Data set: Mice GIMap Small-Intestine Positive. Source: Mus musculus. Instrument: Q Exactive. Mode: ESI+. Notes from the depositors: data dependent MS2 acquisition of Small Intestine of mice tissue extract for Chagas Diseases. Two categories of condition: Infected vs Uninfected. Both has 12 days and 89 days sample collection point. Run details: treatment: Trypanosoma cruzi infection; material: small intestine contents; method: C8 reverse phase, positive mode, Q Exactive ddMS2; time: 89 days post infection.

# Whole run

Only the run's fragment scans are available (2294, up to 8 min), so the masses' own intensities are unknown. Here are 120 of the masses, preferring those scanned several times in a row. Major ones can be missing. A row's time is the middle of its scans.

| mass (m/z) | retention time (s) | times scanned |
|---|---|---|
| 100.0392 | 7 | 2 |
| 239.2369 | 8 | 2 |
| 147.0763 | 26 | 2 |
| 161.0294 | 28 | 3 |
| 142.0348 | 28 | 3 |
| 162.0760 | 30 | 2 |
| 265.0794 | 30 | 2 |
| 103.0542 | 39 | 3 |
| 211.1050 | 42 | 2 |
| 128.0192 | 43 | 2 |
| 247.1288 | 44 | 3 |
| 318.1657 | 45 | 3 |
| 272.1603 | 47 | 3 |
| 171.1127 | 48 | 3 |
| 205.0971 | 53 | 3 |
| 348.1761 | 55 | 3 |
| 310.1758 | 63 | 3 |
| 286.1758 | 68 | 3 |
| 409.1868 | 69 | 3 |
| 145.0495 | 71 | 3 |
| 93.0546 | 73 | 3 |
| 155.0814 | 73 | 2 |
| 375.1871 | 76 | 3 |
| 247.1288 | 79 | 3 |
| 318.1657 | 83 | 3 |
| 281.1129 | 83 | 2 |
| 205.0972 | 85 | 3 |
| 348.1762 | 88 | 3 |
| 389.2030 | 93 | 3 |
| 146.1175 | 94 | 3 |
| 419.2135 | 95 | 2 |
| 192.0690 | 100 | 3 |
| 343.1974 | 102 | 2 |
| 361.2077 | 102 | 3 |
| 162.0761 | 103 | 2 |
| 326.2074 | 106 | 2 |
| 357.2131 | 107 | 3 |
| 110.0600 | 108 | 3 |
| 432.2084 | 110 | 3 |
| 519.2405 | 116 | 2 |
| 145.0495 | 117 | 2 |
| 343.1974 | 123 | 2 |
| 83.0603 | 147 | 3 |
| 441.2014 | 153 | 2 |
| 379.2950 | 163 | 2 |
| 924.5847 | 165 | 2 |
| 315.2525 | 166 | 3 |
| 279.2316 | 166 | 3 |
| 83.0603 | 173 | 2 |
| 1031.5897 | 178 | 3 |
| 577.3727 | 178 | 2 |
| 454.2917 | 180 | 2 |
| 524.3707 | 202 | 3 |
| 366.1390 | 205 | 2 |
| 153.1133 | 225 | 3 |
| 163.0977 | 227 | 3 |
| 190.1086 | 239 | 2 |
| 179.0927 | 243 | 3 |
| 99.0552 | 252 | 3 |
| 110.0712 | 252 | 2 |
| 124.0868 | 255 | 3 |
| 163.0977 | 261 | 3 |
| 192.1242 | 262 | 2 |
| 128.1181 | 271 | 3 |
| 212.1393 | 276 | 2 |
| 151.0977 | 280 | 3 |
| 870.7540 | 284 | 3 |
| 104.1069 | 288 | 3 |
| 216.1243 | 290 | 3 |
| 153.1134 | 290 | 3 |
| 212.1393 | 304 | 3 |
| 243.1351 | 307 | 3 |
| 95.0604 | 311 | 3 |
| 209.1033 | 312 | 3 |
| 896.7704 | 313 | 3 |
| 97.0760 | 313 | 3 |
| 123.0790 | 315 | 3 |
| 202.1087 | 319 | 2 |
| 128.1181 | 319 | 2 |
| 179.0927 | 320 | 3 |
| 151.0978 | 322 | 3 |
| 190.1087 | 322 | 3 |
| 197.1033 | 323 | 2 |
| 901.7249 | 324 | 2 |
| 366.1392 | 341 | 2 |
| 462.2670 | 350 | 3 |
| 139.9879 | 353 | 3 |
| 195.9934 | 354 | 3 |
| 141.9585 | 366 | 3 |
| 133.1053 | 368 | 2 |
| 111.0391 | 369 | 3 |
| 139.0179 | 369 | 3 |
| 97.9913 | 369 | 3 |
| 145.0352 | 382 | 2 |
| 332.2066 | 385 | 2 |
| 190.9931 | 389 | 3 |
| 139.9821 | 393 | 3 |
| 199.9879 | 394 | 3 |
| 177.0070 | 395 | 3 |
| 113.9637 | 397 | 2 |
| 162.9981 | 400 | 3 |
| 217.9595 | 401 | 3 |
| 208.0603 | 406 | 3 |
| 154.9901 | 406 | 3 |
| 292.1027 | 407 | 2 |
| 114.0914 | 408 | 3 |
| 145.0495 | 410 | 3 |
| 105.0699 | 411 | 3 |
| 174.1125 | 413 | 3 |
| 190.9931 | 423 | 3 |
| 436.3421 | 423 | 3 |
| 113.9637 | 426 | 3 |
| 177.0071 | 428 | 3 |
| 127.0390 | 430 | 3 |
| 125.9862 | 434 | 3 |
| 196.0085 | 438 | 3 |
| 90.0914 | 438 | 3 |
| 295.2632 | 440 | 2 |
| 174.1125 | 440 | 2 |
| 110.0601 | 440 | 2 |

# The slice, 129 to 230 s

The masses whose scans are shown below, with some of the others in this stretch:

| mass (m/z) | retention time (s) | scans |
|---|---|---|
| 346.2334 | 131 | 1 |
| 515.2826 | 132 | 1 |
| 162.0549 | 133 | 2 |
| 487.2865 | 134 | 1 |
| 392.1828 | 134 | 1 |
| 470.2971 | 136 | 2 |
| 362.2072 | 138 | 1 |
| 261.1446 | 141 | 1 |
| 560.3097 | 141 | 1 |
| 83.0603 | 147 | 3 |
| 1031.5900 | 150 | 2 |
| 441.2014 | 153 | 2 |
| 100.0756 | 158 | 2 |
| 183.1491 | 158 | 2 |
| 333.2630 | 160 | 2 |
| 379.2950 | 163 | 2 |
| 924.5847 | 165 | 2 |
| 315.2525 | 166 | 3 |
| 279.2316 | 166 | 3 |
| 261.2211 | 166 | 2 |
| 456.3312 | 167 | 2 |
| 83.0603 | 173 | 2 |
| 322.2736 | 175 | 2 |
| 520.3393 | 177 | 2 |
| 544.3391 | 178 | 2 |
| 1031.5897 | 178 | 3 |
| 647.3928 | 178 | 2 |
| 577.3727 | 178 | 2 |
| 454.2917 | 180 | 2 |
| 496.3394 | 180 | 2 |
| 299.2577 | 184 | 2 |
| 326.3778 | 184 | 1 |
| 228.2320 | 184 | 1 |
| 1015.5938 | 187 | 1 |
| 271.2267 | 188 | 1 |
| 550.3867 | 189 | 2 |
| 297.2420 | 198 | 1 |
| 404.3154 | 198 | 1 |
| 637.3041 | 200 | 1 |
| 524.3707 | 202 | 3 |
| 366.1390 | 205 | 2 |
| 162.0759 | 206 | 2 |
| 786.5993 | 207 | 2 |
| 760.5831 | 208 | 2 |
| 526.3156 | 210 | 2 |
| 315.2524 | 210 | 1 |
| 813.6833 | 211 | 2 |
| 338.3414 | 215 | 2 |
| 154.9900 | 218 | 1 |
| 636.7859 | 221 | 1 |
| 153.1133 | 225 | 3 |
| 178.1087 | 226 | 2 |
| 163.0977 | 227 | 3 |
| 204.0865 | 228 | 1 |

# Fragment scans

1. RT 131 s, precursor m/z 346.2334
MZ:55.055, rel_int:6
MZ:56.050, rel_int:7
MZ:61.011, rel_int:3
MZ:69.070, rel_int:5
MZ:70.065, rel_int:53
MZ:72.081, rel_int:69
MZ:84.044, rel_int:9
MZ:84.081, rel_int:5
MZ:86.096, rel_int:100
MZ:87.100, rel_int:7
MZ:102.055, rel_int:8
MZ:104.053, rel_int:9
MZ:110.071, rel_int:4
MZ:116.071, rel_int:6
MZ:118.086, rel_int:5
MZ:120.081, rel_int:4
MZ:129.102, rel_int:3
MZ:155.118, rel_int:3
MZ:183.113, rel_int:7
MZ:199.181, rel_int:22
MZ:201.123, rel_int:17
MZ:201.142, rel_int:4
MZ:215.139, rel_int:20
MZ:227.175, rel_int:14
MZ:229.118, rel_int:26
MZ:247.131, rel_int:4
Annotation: [M+H]+ of C16H31N3O5; a weak lead is Leu-Thr-Ile, CCC(C)C(NC(=O)C(NC(=O)C(N)CC(C)C)C(C)O)C(=O)O or something close to it. Class: Polypeptides.
Peak formulas, by exact mass:
  55.055 C4H7+
  56.050 C3H6N+
  69.070 C5H9+
  70.065 C4H8N+
  72.081 C4H10N+
  84.044 C4H6NO+
  84.081 C5H10N+
  86.096 C5H12N+
  102.055 C4H8NO2+
  110.071 C5H8N3+
  116.071 C5H10NO2+
  118.086 C5H12NO2+
  183.113 C9H15N2O2+ (loss of C7H17NO3)
  199.181 C11H23N2O+ (loss of C5H9NO4)
  201.123 C9H17N2O3+ (loss of C7H15NO2)
  215.139 C10H19N2O3+ (loss of C6H13NO2)
  227.175 C12H23N2O2+ (loss of C4H9NO3)
  229.118 C10H17N2O4+ (loss of C6H15NO)

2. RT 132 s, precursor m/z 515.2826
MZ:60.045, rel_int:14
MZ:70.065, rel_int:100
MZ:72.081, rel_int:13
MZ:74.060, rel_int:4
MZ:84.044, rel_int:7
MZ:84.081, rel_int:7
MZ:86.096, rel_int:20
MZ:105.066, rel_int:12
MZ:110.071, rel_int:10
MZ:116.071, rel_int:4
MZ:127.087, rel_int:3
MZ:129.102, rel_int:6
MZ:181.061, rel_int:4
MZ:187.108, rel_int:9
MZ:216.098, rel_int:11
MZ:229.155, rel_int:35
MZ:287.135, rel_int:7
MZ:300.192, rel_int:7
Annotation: Ion formula probably C22H39N6O8+.
Peak formulas, by exact mass:
  60.045 C2H6NO+
  70.065 C4H8N+
  72.081 C4H10N+
  84.044 C4H6NO+
  84.081 C5H10N+
  86.096 C5H12N+
  105.066 C3H9N2O2+
  110.071 C5H8N3+
  116.071 C5H10NO2+
  129.102 C6H13N2O+
  187.108 C8H15N2O3+
  216.098 C8H14N3O4+
  229.155 C11H21N2O3+
  287.135 C11H19N4O5+
  300.192 C14H26N3O4+

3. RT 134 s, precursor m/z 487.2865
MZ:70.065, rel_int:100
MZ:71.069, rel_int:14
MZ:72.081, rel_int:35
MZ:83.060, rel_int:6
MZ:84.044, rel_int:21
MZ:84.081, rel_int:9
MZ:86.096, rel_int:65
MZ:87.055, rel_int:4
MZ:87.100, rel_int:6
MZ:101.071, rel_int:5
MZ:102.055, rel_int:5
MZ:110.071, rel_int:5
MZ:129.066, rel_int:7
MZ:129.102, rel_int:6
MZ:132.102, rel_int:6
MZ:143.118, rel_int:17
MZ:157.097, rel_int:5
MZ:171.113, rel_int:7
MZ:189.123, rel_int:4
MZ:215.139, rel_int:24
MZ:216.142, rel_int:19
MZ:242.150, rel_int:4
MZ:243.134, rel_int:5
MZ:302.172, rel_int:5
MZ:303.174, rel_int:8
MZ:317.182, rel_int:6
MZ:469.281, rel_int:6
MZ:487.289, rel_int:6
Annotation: By mass alone: 171.113 C8H15N2O2+, 157.097 C7H13N2O2+, 143.118 C7H15N2O+, 132.102 C6H14NO2+, 129.102 C6H13N2O+, 129.066 C5H9N2O2+, 102.055 C4H8NO2+, 101.071 C4H9N2O+, 86.096 C5H12N+, 84.081 C5H10N+, 84.044 C4H6NO+, 83.060 C4H7N2+, 72.081 C4H10N+, 70.065 C4H8N+. Possible markers: 86.096 (leucine or isoleucine immonium), 84.044 (glutamate or glutamine fragment), 70.065 (proline immonium). No formula scored well. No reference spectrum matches.

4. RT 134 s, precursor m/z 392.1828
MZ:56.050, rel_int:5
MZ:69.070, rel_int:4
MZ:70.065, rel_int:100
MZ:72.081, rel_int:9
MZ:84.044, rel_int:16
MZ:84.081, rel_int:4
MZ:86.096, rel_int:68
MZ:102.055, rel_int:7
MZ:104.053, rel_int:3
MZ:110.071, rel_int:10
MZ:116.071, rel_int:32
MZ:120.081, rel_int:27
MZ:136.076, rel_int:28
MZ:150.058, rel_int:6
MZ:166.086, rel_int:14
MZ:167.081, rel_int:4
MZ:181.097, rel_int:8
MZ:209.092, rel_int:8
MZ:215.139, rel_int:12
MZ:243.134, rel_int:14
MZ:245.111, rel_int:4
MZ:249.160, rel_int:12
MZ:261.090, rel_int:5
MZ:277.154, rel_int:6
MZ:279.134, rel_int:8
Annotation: Ion C16H30N3O6S+, likely [M+H]+ of C16H29N3O6S; structure open.
Ranked candidates for C16H29N3O6S [M+H]+:
  Ile-Glu-Met, CCC(C)C(N)C(=O)NC(CCC(=O)O)C(=O)NC(CCSC)C(=O)O, p=0.47
  none of these, p=0.53
Peak formulas, by exact mass:
  56.050 C3H6N+
  70.065 C4H8N+
  72.081 C4H10N+
  84.044 C4H6NO+
  84.081 C5H10N+
  86.096 C5H12N+
  102.055 C4H8NO2+
  110.071 C5H8N3+
  116.071 C5H10NO2+
  120.081 C8H10N+
  136.076 C8H10NO+
  150.058 C5H12NO2S+
  166.086 C9H12NO2+
  181.097 C9H13N2O2+
  209.092 C10H13N2O3+
  215.139 C10H19N2O3+ (loss of C6H11NO3S)
  243.134 C11H19N2O4+ (loss of C5H11NO2S)
  249.160 C14H21N2O2+
  261.090 C10H17N2O4S+ (loss of C6H13NO2)
  277.154 C15H21N2O3+
  279.134 C14H19N2O4+

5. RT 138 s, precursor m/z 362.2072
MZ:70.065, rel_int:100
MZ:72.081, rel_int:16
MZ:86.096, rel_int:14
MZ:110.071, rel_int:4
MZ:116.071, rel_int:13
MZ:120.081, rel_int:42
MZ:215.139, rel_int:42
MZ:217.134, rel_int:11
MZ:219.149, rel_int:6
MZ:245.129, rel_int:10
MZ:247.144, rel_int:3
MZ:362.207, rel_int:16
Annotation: Ion C19H28N3O4+, likely [M+H]+ of C19H27N3O4; structure open.
Ranked candidates for C19H27N3O4 [M+H]+:
  Pro-Phe-Val, CC(C)C(NC(=O)C(Cc1ccccc1)NC(=O)C1CCCN1)C(=O)O, p=0.09
  Phe-Pro-Val, CC(C)C(NC(=O)C1CCCN1C(=O)C(N)Cc1ccccc1)C(=O)O, p=0.03
  none of these, p=0.88
Peak formulas, by exact mass:
  70.065 C4H8N+
  72.081 C4H10N+
  86.096 C5H12N+
  110.071 C5H8N3+
  116.071 C5H10NO2+
  120.081 C8H10N+
  215.139 C10H19N2O3+ (loss of C9H9NO)
  217.134 C13H17N2O+ (loss of C6H11NO3)
  219.149 C13H19N2O+ (loss of C6H9NO3)
  245.129 C14H17N2O2+ (loss of C5H11NO2)
  362.207 C19H28N3O4+ precursor

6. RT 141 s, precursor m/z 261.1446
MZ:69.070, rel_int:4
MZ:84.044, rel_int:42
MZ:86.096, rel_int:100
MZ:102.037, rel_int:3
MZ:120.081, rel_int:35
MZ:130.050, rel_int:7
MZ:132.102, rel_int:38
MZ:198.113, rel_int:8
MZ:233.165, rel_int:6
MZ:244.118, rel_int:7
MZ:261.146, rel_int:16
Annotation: [M+H]+ of C11H20N2O5; a weak lead is gamma-Glutamylleucine, CC(C)CC(NC(=O)CCC(N)C(=O)O)C(=O)O or something close to it. Class: Carboxylic acids and derivatives.
Peak formulas, by exact mass:
  69.070 C5H9+ (loss of C6H12N2O5)
  84.044 C4H6NO+ (loss of C7H15NO4)
  86.096 C5H12N+ (loss of C6H9NO5)
  120.081 C8H10N+
  130.050 C5H8NO3+ (loss of C6H13NO2)
  132.102 C6H14NO2+ (loss of C5H7NO3)
  198.113 C10H16NO3+ (loss of CH5NO2)
  244.118 C11H18NO5+ (loss of NH3)
  261.146 C11H21N2O5+ precursor

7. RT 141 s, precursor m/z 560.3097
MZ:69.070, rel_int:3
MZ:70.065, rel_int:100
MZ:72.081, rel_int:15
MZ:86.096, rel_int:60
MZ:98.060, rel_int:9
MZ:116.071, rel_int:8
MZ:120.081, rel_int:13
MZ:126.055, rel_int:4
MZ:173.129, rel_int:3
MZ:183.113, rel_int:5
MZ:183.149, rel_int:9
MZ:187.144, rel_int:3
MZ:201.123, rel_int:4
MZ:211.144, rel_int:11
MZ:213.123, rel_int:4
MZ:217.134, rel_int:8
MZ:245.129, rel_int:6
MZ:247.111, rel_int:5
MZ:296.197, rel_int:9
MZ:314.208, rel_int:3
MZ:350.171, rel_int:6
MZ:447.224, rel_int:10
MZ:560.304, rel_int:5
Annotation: By mass alone: 120.081 C8H10N+, 116.071 C5H10NO2+, 98.060 C5H8NO+, 86.096 C5H12N+, 72.081 C4H10N+, 70.065 C4H8N+. Possible markers: 86.096 (leucine or isoleucine immonium), 70.065 (proline immonium). No formula scored well. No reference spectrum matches.

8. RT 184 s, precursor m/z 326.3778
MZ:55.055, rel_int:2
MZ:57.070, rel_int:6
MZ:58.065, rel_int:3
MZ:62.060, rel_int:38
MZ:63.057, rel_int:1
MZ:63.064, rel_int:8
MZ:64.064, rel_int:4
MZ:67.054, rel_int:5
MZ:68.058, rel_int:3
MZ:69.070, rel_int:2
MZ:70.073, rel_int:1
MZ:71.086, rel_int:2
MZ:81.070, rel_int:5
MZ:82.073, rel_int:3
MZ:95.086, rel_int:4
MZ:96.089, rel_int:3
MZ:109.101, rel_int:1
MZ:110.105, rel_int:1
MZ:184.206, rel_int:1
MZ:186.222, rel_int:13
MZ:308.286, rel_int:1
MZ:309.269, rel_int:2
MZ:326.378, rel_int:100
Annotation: Ion formula C22H48N+; adduct and structure open. A better scan would help confirm this.

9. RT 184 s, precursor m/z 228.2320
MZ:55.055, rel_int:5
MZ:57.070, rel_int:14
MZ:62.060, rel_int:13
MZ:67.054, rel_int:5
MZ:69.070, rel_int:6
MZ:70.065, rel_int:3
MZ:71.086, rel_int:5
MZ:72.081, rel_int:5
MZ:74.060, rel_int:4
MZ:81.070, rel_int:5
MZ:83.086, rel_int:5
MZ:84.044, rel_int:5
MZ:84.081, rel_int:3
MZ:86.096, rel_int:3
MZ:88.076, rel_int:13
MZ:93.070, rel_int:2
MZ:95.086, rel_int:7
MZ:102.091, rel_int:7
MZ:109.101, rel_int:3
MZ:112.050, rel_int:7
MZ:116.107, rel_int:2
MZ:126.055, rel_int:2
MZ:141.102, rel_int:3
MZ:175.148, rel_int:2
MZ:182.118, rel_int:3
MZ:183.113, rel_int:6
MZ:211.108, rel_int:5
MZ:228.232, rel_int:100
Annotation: [M+H]+ of C14H29NO; a weak lead is Tetradecanamide, CCCCCCCCCCCCCC(N)=O or something close to it.
Peak formulas, by exact mass:
  55.055 C4H7+ (loss of C10H23NO)
  57.070 C4H9+ (loss of C10H21NO)
  62.060 C2H8NO+ (loss of C12H22)
  67.054 C5H7+
  69.070 C5H9+ (loss of C9H21NO)
  70.065 C4H8N+ (loss of C10H22O)
  71.086 C5H11+ (loss of C9H19NO)
  72.081 C4H10N+ (loss of C10H20O)
  74.060 C3H8NO+ (loss of C11H22)
  81.070 C6H9+
  83.086 C6H11+ (loss of C8H19NO)
  84.081 C5H10N+ (loss of C9H20O)
  86.096 C5H12N+ (loss of C9H18O)
  88.076 C4H10NO+ (loss of C10H20)
  93.070 C7H9+
  95.086 C7H11+
  102.091 C5H12NO+ (loss of C9H18)
  109.101 C8H13+
  116.107 C6H14NO+ (loss of C8H16)
  228.232 C14H30NO+ precursor

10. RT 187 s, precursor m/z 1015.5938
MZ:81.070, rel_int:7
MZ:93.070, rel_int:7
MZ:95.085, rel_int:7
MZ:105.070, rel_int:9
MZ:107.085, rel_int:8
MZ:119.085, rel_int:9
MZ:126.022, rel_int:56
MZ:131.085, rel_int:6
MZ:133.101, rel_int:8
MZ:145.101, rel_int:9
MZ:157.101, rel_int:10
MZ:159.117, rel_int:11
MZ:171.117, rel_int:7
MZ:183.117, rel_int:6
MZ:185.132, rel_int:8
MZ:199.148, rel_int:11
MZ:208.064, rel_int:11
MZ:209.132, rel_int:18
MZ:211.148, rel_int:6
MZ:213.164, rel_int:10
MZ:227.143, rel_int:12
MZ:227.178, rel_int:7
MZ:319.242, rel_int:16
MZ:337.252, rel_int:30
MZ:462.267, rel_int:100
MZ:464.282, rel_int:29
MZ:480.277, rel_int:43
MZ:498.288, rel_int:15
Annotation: By mass alone: 171.117 C13H15+, 159.117 C12H15+, 157.101 C12H13+, 145.101 C11H13+, 133.101 C10H13+, 131.085 C10H11+, 119.085 C9H11+, 107.085 C8H11+, 105.070 C8H9+, 95.085 C7H11+, 93.070 C7H9+, 81.070 C6H9+. No formula scored well. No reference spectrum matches.

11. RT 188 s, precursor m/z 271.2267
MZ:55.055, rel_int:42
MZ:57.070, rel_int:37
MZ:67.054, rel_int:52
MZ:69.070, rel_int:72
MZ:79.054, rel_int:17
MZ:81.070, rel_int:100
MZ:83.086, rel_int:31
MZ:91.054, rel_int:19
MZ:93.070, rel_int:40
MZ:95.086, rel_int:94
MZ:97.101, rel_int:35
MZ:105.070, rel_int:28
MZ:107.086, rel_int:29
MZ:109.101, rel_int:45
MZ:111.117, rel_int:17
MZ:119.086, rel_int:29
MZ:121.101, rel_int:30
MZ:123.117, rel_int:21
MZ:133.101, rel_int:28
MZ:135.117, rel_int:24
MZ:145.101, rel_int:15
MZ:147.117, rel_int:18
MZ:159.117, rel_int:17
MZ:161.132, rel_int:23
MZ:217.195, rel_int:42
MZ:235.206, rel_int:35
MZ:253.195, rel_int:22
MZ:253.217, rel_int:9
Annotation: Ion formula C16H31O3+; adduct and structure open. Class: Fatty Acyls.
Peak formulas, by exact mass:
  55.055 C4H7+
  57.070 C4H9+
  67.054 C5H7+
  69.070 C5H9+
  79.054 C6H7+
  81.070 C6H9+ (loss of C10H22O3)
  83.086 C6H11+ (loss of C10H20O3)
  91.054 C7H7+
  93.070 C7H9+
  95.086 C7H11+ (loss of C9H20O3)
  97.101 C7H13+ (loss of C9H18O3)
  105.070 C8H9+
  107.086 C8H11+
  109.101 C8H13+ (loss of C8H18O3)
  111.117 C8H15+ (loss of C8H16O3)
  119.086 C9H11+
  121.101 C9H13+
  123.117 C9H15+ (loss of C7H16O3)
  133.101 C10H13+
  135.117 C10H15+
  145.101 C11H13+
  147.117 C11H15+
  217.195 C16H25+ (loss of 3 H2O)
  235.206 C16H27O+ (loss of 2 H2O)
  253.217 C16H29O2+ (loss of H2O)

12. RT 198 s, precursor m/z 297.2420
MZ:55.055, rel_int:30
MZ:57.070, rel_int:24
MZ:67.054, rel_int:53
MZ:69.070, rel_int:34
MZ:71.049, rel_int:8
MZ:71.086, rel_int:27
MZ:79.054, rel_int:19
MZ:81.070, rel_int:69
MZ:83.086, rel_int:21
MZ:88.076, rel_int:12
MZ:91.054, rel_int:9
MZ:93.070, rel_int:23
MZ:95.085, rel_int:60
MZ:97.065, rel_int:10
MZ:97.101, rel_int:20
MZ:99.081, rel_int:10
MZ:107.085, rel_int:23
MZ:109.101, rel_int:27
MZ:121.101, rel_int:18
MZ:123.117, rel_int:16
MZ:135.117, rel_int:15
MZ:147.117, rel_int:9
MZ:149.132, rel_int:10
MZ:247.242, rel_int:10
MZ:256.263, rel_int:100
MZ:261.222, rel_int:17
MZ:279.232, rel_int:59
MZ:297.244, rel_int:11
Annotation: Ion formula C18H33O3+; adduct and structure open.
Peak formulas, by exact mass:
  55.055 C4H7+
  57.070 C4H9+
  67.054 C5H7+
  69.070 C5H9+
  71.049 C4H7O+
  71.086 C5H11+
  79.054 C6H7+
  81.070 C6H9+
  83.086 C6H11+
  91.054 C7H7+
  93.070 C7H9+
  95.085 C7H11+
  97.065 C6H9O+
  97.101 C7H13+
  99.081 C6H11O+ (loss of C12H22O2)
  107.085 C8H11+ (loss of C10H22O3)
  109.101 C8H13+ (loss of C10H20O3)
  121.101 C9H13+ (loss of C9H20O3)
  123.117 C9H15+ (loss of C9H18O3)
  135.117 C10H15+ (loss of C8H18O3)
  147.117 C11H15+
  149.132 C11H17+ (loss of C7H16O3)
  261.222 C18H29O+ (loss of 2 H2O)
  279.232 C18H31O2+ (loss of H2O)
  297.244 C18H33O3+ precursor

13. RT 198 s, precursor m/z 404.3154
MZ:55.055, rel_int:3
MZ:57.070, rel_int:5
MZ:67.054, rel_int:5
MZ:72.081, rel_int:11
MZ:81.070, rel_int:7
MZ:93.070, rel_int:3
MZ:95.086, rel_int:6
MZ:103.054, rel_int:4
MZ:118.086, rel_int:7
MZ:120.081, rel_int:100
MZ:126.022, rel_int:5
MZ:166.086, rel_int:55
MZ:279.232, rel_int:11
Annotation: [M+H]+ of C25H41NO3; probably Phe-C16:0, CCCCCCCCCCCCCCCC(=O)NC(Cc1ccccc1)C(=O)O or a near isomer. Class: Carboxylic acids and derivatives.
Peak formulas, by exact mass:
  57.070 C4H9+
  67.054 C5H7+
  72.081 C4H10N+
  81.070 C6H9+
  95.086 C7H11+
  103.054 C8H7+
  118.086 C5H12NO2+
  120.081 C8H10N+
  166.086 C9H12NO2+
  279.232 C18H31O2+ (loss of C7H11NO)

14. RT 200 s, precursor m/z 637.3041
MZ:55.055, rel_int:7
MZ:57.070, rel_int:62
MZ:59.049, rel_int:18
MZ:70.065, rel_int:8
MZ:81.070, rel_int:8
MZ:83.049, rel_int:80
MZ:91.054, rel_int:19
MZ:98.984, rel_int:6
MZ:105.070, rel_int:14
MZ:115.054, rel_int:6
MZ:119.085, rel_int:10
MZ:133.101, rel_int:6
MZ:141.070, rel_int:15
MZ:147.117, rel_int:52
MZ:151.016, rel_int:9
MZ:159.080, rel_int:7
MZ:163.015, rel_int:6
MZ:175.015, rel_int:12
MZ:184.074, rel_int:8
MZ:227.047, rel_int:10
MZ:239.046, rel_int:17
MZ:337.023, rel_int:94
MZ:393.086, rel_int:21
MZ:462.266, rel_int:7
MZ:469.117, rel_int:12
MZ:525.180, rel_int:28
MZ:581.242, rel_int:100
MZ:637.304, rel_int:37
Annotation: Ion formula probably C33H51O8P2+.
Ranked candidates for C33H50O8P2 [M+H]+:
  CC(C)(C)c1ccc(OP2(=O)OCC3(CO2)COP(=O)(Oc2ccc(C(C)(C)C)cc2C(C)(C)C)OC3)c(C(C)(C)C)c1, p=0.49
  none of these, p=0.51
Peak formulas, by exact mass:
  55.055 C4H7+
  57.070 C4H9+
  59.049 C3H7O+
  81.070 C6H9+
  83.049 C5H7O+
  91.054 C7H7+
  98.984 H4O4P+
  105.070 C8H9+
  115.054 C9H7+
  119.085 C9H11+
  133.101 C10H13+
  141.070 C11H9+
  147.117 C11H15+
  151.016 C4H8O4P+
  159.080 C11H11O+
  163.015 C5H8O4P+
  175.015 C6H8O4P+
  227.047 C10H12O4P+
  239.046 C11H12O4P+
  337.023 C11H15O8P2+
  393.086 C15H23O8P2+
  469.117 C21H27O8P2+ (loss of C12H24)
  525.180 C25H35O8P2+ (loss of C8H16)
  581.242 C29H43O8P2+ (loss of C4H8)
  637.304 C33H51O8P2+ precursor

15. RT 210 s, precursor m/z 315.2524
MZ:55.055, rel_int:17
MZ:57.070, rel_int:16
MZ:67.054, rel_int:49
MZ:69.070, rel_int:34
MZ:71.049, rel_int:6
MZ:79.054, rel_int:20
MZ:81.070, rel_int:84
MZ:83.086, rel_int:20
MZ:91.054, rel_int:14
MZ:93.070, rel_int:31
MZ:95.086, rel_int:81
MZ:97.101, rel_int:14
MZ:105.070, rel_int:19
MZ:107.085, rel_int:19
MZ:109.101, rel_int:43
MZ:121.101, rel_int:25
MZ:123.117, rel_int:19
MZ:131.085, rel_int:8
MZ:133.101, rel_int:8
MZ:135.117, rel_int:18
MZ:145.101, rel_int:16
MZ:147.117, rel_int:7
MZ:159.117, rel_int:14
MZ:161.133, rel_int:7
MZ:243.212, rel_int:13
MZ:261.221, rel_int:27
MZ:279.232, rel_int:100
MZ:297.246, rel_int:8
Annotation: Tentatively the lipid FA 18:1;O2 (C18H34O4, [M+H]+).
Peak formulas, by exact mass:
  55.055 C4H7+
  57.070 C4H9+
  67.054 C5H7+
  69.070 C5H9+
  71.049 C4H7O+
  79.054 C6H7+
  81.070 C6H9+
  83.086 C6H11+
  91.054 C7H7+
  93.070 C7H9+
  95.086 C7H11+
  97.101 C7H13+
  105.070 C8H9+
  107.085 C8H11+
  109.101 C8H13+
  121.101 C9H13+
  123.117 C9H15+ (loss of C9H20O4)
  131.085 C10H11+
  133.101 C10H13+
  135.117 C10H15+
  145.101 C11H13+
  147.117 C11H15+
  159.117 C12H15+
  161.133 C12H17+
  243.212 C18H27+
  261.221 C18H29O+ (loss of 3 H2O)
  279.232 C18H31O2+ (loss of 2 H2O)

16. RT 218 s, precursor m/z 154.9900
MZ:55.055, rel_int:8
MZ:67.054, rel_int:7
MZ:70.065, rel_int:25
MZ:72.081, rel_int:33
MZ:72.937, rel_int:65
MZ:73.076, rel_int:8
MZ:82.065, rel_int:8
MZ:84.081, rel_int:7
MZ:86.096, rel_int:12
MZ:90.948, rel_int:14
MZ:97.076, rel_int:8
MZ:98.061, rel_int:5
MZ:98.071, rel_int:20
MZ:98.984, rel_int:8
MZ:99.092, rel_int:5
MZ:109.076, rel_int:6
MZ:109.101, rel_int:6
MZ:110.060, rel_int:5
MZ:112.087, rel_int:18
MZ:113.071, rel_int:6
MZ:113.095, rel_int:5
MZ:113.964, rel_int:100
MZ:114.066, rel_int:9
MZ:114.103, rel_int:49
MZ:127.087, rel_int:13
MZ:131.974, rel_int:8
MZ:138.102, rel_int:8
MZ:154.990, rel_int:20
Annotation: Reads as iron adduct ion (FeC4H7N2O+). A better scan would help confirm this.

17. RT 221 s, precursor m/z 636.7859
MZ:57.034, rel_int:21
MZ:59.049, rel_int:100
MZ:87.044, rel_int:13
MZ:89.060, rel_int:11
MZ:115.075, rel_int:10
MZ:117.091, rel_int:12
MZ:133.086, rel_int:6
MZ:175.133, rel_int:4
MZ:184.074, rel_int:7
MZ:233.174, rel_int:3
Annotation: By mass alone: 133.086 C6H13O3+, 117.091 C6H13O2+, 115.075 C6H11O2+, 89.060 C4H9O2+, 87.044 C4H7O2+, 59.049 C3H7O+, 57.034 C3H5O+. No formula scored well. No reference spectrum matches.

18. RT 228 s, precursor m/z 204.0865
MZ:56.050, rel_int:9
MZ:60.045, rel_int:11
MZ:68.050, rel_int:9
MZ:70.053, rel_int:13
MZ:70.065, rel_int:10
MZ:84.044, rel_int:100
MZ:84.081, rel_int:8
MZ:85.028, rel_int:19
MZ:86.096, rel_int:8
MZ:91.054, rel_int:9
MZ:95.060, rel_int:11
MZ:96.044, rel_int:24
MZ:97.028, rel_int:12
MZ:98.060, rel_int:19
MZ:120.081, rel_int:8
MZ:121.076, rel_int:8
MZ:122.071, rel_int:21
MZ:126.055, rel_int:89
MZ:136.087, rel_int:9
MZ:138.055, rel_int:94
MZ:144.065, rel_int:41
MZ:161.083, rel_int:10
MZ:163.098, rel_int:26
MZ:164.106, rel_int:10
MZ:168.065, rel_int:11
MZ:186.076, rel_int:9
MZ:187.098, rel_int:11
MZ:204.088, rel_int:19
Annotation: [M+H-H2O]+ of C8H15NO6; probably N-acetylglucosamine, CC(=O)NC1C(O)OC(CO)C(O)C1O or a near isomer. Class: Organooxygen compounds.
Ranked candidates for C8H15NO6 [M+H-H2O]+:
  N-acetylglucosamine, CC(=O)NC1C(O)OC(CO)C(O)C1O, p=0.25
  N-Acetyl-D-Mannosamine, CC(=O)NC(C=O)C(O)C(O)C(O)CO, p=0.05
  none of these, p=0.70
Peak formulas, by exact mass:
  56.050 C3H6N+ (loss of C5H8O5)
  60.045 C2H6NO+ (loss of C6H8O4)
  68.050 C4H6N+ (loss of C4H8O5)
  70.065 C4H8N+ (loss of C4H6O5)
  84.044 C4H6NO+ (loss of C4H8O4)
  84.081 C5H10N+ (loss of C3H4O5)
  85.028 C4H5O2+ (loss of C4H9NO3)
  86.096 C5H12N+ (loss of C3H2O5)
  91.054 C7H7+
  96.044 C5H6NO+ (loss of C3H8O4)
  97.028 C5H5O2+ (loss of C3H9NO3)
  98.060 C5H8NO+ (loss of C3H6O4)
  126.055 C6H8NO2+ (loss of C2H6O3)
  138.055 C7H8NO2+
  144.065 C6H10NO3+ (loss of C2H4O2)
  168.065 C8H10NO3+ (loss of 2 H2O)
  186.076 C8H12NO4+ (loss of H2O)
  204.088 C8H14NO5+ precursor

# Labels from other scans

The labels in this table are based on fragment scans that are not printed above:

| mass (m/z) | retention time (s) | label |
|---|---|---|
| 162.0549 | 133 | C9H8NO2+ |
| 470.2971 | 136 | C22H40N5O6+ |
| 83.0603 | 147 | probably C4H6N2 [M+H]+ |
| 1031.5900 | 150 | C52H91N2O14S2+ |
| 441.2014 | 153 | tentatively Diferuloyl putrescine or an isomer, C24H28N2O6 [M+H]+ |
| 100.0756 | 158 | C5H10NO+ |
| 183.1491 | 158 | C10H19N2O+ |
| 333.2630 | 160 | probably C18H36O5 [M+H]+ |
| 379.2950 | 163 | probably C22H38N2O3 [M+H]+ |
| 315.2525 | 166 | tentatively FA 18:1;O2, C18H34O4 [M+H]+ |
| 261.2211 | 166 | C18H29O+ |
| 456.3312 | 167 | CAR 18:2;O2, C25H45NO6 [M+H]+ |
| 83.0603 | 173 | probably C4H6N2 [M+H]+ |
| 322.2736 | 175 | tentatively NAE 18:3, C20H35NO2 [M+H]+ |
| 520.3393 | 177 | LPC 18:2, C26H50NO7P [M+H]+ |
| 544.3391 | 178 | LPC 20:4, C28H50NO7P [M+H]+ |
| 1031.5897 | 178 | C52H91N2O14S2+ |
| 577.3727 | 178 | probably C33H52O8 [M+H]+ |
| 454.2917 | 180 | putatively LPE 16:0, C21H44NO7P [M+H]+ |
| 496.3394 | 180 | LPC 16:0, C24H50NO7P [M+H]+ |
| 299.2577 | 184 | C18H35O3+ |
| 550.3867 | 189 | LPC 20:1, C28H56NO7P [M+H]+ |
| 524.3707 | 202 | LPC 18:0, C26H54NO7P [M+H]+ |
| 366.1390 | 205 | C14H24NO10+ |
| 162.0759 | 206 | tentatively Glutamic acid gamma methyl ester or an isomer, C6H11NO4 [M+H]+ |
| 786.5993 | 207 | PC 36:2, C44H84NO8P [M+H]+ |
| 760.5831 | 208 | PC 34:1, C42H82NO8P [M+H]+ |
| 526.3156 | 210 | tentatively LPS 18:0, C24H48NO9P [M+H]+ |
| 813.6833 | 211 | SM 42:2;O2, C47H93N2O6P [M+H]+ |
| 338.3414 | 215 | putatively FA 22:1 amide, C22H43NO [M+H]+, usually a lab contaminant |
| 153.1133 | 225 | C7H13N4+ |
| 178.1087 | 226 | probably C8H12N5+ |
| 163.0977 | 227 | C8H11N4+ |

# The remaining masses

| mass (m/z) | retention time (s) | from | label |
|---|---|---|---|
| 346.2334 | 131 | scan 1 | tentatively Leu-Thr-Ile or an isomer, C16H31N3O5 [M+H]+ |
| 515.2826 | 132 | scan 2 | tentatively C22H39N6O8+ |
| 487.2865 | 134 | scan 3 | unassigned |
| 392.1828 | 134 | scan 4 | probably C16H29N3O6S [M+H]+ |
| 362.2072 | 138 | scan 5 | probably C19H27N3O4 [M+H]+ |
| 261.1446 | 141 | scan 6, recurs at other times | tentatively gamma-Glutamylleucine or an isomer, C11H20N2O5 [M+H]+ (perhaps background, or a peak's tail) |
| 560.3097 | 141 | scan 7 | unassigned |
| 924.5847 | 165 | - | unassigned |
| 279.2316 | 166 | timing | probably [M+H-2H2O]+ of the molecule that gives 315.2525 (tentatively FA 18:1;O2) |
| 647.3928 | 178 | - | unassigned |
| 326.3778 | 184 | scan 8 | probably C22H48N+ |
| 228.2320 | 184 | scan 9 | tentatively Tetradecanamide or an isomer, C14H29NO [M+H]+, usually a lab contaminant |
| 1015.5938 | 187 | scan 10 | unassigned |
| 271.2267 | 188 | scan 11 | C16H31O3+ |
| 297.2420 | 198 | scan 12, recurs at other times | C18H33O3+ (perhaps background, or a peak's tail) |
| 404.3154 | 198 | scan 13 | likely Phe-C16:0 or an isomer, C25H41NO3 [M+H]+ |
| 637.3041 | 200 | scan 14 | tentatively C33H51O8P2+ |
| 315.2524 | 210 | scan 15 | tentatively FA 18:1;O2, C18H34O4 [M+H]+ |
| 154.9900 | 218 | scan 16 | probably an iron adduct ion |
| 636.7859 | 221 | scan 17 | unassigned |
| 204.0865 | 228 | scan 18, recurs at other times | likely N-acetylglucosamine or an isomer, C8H15NO6 [M+H-H2O]+ (perhaps background, or a peak's tail) |

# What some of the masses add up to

- At 166 s, 2 masses probably come from one molecule, tentatively FA 18:1;O2 (C18H34O4): 315.2525 [M+H]+ and 279.2316 [M+H-2H2O]+.